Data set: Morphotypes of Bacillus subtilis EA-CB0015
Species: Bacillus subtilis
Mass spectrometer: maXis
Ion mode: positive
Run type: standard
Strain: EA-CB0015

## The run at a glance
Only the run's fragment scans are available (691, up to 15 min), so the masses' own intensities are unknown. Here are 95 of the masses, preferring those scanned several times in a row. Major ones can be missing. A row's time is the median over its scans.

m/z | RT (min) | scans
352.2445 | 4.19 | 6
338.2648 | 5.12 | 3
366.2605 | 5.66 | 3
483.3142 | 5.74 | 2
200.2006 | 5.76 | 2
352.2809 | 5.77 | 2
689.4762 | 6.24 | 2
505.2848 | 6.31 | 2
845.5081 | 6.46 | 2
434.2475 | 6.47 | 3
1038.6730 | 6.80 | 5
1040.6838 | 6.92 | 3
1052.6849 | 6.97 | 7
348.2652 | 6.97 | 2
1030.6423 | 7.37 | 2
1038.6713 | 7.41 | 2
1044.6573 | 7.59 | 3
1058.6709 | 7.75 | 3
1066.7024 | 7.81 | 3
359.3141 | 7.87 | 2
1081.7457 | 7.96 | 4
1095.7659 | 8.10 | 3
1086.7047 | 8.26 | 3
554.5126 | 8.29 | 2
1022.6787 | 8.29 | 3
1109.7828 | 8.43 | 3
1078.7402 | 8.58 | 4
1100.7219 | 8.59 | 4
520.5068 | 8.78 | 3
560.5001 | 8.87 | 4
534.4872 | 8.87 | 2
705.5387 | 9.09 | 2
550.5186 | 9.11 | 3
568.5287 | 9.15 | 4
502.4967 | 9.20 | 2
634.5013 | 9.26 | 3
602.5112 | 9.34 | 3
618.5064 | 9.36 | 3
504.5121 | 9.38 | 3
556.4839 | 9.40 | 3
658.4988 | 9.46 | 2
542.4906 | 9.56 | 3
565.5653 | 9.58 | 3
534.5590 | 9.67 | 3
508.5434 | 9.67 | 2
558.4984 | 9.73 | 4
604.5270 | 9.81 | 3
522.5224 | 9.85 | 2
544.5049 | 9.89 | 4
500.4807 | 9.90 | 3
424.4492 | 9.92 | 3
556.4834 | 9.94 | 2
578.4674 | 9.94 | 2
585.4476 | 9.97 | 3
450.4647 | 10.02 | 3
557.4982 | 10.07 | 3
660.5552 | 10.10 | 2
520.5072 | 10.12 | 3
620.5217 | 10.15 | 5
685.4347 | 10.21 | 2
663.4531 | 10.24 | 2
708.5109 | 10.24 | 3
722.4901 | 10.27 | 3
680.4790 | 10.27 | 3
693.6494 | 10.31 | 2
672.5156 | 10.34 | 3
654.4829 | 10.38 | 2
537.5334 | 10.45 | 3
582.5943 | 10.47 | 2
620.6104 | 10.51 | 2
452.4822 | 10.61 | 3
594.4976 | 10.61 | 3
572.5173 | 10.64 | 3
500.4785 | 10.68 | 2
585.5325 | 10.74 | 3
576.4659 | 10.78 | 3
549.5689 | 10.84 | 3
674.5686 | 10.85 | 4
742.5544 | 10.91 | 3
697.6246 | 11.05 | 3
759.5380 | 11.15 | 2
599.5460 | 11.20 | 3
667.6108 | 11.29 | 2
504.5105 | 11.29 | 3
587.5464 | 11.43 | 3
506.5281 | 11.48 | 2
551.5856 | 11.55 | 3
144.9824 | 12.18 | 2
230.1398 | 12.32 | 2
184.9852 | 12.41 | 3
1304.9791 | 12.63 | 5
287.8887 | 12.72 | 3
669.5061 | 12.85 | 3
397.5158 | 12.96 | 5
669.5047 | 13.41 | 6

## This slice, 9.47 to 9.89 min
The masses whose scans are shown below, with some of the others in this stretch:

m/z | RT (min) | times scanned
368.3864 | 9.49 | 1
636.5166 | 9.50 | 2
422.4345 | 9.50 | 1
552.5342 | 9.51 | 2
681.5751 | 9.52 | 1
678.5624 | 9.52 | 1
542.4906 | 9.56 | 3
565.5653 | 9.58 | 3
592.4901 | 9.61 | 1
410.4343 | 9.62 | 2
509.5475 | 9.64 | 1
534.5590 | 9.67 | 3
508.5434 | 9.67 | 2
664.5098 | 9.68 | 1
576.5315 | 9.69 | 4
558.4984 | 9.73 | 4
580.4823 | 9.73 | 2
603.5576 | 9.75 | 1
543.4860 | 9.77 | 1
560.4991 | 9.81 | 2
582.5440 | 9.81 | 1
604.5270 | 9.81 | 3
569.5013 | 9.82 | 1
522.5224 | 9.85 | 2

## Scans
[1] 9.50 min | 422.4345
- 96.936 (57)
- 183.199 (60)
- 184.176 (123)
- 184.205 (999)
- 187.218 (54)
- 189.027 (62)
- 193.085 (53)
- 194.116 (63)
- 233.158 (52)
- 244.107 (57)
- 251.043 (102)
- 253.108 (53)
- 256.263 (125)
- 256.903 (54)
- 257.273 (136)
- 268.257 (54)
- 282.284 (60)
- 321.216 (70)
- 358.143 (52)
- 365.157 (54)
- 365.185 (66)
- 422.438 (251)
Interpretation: Ranked ion formulas (unconfirmed): C28H56NO+, score 0.28. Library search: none.

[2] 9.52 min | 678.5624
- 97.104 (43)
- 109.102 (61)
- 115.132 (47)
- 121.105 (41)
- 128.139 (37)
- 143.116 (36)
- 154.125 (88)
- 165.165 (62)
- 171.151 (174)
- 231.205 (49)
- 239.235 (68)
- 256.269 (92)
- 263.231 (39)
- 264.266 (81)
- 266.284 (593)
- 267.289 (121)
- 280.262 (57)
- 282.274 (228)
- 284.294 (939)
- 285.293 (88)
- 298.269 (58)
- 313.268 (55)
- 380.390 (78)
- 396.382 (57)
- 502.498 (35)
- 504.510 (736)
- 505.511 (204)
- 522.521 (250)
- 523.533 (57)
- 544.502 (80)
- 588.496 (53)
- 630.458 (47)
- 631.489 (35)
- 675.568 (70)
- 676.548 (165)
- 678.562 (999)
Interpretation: Fragments with one fitting formula: 165.165 C12H21+, 109.102 C8H13+. No formula scored well. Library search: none.

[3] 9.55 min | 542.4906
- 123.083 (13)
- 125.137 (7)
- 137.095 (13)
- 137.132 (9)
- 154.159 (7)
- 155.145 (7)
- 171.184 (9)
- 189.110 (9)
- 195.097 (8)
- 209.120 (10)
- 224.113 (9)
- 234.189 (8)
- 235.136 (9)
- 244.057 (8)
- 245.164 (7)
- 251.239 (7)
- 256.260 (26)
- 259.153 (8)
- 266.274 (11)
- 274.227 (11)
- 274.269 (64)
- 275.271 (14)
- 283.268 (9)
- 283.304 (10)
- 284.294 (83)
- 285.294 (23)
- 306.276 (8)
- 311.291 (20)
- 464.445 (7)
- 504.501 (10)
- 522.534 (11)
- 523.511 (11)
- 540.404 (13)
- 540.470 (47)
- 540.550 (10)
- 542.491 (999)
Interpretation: Ion formula probably C34H65NNaO2+. Another ion of the same compound would help confirm this.

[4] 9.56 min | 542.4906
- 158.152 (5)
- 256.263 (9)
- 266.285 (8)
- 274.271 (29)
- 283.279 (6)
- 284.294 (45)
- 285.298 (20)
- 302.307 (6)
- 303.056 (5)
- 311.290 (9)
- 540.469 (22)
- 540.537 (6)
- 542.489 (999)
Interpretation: Ion formula probably C34H65NNaO2+. Another ion of the same compound would help confirm this.

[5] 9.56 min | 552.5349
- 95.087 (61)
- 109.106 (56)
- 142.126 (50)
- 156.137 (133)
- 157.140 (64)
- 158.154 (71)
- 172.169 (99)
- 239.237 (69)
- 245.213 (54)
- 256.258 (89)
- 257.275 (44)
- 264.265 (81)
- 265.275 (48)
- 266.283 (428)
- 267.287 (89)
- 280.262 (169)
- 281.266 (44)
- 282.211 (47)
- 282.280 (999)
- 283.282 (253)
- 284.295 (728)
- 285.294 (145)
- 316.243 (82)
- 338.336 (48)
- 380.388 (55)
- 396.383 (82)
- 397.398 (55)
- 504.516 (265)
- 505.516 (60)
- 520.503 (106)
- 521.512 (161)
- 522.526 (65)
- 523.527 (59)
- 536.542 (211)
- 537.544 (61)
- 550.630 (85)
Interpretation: Ion formula probably C35H70NO3+. Confidence 0.57.
Peak formulas, by exact mass: 158.154 C9H20NO+; 172.169 C10H22NO+; 239.237 C16H31O+; 245.213 C14H29O3+; 266.283 C18H36N+; 280.262 C18H34NO+; 282.280 C18H36NO+; 284.295 C18H38NO+; 380.388 C25H50NO+; 396.383 C25H50NO2+; 504.516 C34H66NO+; 522.526 C34H68NO2+

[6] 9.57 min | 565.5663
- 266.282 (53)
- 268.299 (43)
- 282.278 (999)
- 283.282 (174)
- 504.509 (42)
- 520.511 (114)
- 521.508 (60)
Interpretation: Ion formula probably C36H73N2O2+. Confidence 0.72.
Peak formulas, by exact mass: 268.299 C18H38N+; 282.278 C18H36NO+; 520.511 C34H66NO2+; 521.508 C33H65N2O2+

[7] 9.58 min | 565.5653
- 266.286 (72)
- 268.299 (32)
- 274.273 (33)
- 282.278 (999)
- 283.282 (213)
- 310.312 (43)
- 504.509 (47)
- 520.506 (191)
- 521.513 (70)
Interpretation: Ion formula probably C36H73N2O2+. A better scan would help confirm this. Confidence 0.73.
Peak formulas, by exact mass: 266.286 C18H36N+; 282.278 C18H36NO+; 310.312 C20H40NO+; 520.506 C34H66NO2+

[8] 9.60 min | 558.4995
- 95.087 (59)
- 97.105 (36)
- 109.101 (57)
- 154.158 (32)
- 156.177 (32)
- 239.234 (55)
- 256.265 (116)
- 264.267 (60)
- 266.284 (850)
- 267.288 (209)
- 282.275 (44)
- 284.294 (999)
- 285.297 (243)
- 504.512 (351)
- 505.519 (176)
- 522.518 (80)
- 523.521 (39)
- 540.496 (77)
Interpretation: Fragments with one fitting formula: 109.101 C8H13+, 95.087 C7H11+. No formula scored well. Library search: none.

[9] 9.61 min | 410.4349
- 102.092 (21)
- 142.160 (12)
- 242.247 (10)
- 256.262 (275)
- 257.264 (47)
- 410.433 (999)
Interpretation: Composition C27H56NO+; not identified further. Confidence 0.95.
Peak formulas, by exact mass: 102.092 C5H12NO+; 142.160 C9H20N+; 256.262 C16H34NO+; 410.433 precursor

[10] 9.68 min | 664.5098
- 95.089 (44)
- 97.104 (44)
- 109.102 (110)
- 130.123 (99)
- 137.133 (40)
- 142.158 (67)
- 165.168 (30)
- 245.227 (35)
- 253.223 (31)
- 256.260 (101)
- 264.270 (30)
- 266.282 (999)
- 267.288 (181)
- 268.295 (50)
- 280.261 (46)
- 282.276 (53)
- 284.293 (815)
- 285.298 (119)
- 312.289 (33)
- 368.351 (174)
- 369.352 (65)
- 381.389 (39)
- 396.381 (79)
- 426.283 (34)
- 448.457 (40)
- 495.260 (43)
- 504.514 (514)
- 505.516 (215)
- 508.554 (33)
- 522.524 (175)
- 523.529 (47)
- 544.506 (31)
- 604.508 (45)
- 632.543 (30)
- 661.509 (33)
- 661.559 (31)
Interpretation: Fragments with one fitting formula: 142.158 C9H20N+, 109.102 C8H13+. No formula scored well. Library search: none.

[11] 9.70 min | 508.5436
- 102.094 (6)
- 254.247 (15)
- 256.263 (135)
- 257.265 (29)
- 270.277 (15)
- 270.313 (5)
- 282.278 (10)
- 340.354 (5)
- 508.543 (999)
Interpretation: [M+H]+ of C34H69NO; a weak lead is N-octadecylhexadecanamide, CCCCCCCCCCCCCCCCCCNC(=O)CCCCCCCCCCCCCCC or something close to it. Confidence 0.60.
Peak formulas, by exact mass: 254.247 C16H32NO+; 256.263 C16H34NO+; 282.278 C18H36NO+; 508.543 precursor

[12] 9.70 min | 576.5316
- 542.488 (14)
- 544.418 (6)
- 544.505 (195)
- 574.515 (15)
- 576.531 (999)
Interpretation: Ion formula probably C35H71NNaO3+. Another ion of the same compound would help confirm this. Confidence 0.68.
Peak formulas, by exact mass: 544.505 C34H67NNaO2+; 576.531 precursor

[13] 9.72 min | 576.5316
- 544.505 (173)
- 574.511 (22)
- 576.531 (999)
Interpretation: Ion formula probably C35H71NNaO3+. Another ion of the same compound would help confirm this. Confidence 0.69.
Peak formulas, by exact mass: 544.505 C34H67NNaO2+; 576.531 precursor

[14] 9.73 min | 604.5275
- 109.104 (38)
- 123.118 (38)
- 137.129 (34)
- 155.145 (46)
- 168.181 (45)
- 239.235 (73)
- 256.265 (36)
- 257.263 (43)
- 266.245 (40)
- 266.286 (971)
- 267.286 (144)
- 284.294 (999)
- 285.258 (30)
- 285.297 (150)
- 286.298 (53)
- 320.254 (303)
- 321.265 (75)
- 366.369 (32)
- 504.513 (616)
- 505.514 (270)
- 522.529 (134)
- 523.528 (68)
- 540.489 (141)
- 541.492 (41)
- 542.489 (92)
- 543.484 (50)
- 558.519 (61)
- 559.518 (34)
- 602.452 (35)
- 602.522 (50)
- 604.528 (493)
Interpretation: C38H70NO4+; most likely C38H69NO4 as [M+H]+. No structure assigned. Confidence 0.79. Likely class: Sphingolipids.
Peak formulas, by exact mass: 266.286 C18H36N+; 284.294 C18H38NO+; 504.513 C34H66NO+; 522.529 C34H68NO2+

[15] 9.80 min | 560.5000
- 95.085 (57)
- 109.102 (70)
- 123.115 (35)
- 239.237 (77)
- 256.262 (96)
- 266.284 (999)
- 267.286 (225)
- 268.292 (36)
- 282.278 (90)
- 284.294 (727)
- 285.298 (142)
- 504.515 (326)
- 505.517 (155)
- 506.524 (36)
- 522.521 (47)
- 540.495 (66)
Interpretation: Fragments with one fitting formula: 109.102 C8H13+. Ranked ion formulas (unconfirmed): C36H66NO3+, score 0.43. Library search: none.

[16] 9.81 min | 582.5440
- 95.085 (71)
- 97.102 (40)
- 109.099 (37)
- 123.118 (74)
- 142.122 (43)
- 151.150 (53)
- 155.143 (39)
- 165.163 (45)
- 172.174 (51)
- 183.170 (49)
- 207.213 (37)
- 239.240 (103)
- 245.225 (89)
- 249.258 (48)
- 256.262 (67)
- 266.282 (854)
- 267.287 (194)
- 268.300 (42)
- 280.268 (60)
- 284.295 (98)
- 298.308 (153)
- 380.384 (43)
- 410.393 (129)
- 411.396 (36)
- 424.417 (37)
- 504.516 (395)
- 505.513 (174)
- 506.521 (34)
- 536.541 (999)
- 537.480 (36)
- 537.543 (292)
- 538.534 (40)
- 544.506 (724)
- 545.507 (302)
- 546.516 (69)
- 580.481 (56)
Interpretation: C36H72NO4+; most likely C36H71NO4 as [M+H]+. No structure assigned.

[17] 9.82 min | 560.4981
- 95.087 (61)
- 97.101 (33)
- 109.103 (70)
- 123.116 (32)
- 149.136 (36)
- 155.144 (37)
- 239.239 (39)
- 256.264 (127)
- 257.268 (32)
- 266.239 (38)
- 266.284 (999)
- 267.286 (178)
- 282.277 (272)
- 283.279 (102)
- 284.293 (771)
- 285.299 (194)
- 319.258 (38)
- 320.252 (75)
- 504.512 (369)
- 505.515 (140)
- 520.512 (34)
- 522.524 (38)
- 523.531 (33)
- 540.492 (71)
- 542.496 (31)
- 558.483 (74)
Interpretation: Fragments with one fitting formula: 109.103 C8H13+, 95.087 C7H11+. No formula scored well. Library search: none.

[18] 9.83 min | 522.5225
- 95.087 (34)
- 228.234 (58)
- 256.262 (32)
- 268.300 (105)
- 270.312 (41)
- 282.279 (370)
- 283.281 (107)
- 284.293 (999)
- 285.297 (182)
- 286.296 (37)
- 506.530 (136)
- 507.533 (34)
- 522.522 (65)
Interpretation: Ion formula probably C34H68NO2+. Confidence 0.79.
Peak formulas, by exact mass: 228.234 C14H30NO+; 268.300 C18H38N+; 282.279 C18H36NO+; 284.293 C18H38NO+; 522.522 precursor

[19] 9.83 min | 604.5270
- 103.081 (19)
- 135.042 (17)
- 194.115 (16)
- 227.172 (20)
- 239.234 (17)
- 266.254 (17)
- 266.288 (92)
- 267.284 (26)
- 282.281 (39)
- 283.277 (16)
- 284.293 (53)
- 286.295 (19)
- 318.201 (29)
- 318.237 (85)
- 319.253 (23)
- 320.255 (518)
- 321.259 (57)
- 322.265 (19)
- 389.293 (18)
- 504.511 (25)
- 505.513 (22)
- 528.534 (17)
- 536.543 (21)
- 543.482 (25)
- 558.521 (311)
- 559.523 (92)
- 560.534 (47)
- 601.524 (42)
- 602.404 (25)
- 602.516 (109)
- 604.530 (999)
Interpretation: Appears at about the same time as scan 16, and the two masses fit one molecule, C36H71NO4, as [M+H]+ there and [M+Na]+ here. Without that clue: Ion formula probably C38H70NO4+. A better scan would help confirm this.

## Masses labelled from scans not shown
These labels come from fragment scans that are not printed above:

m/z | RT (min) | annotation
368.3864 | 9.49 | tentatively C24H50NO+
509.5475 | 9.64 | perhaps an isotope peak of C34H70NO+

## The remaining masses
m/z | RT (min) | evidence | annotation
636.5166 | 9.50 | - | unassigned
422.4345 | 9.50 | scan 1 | unassigned
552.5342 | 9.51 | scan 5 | tentatively C35H70NO3+
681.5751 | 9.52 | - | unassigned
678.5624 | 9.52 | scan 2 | unassigned
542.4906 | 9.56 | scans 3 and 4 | tentatively C34H65NNaO2+
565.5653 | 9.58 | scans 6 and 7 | tentatively C36H73N2O2+
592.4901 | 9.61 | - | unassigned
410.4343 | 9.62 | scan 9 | C27H56NO+
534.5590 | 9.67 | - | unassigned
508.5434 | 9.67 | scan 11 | tentatively N-octadecylhexadecanamide or an isomer, C34H69NO [M+H]+
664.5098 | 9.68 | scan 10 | unassigned
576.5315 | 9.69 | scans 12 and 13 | tentatively C35H71NNaO3+
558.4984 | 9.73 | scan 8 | unassigned
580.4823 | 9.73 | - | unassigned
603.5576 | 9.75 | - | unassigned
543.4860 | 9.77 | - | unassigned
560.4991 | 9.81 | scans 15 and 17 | unassigned
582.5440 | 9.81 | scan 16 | probably C36H71NO4 [M+H]+
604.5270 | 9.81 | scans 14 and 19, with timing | probably C38H69NO4 [M+H]+, though it may just be [M+Na]+ of the molecule that gives 582.5440 (C36H71NO4)
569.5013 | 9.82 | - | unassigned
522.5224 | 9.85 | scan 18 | tentatively C34H68NO2+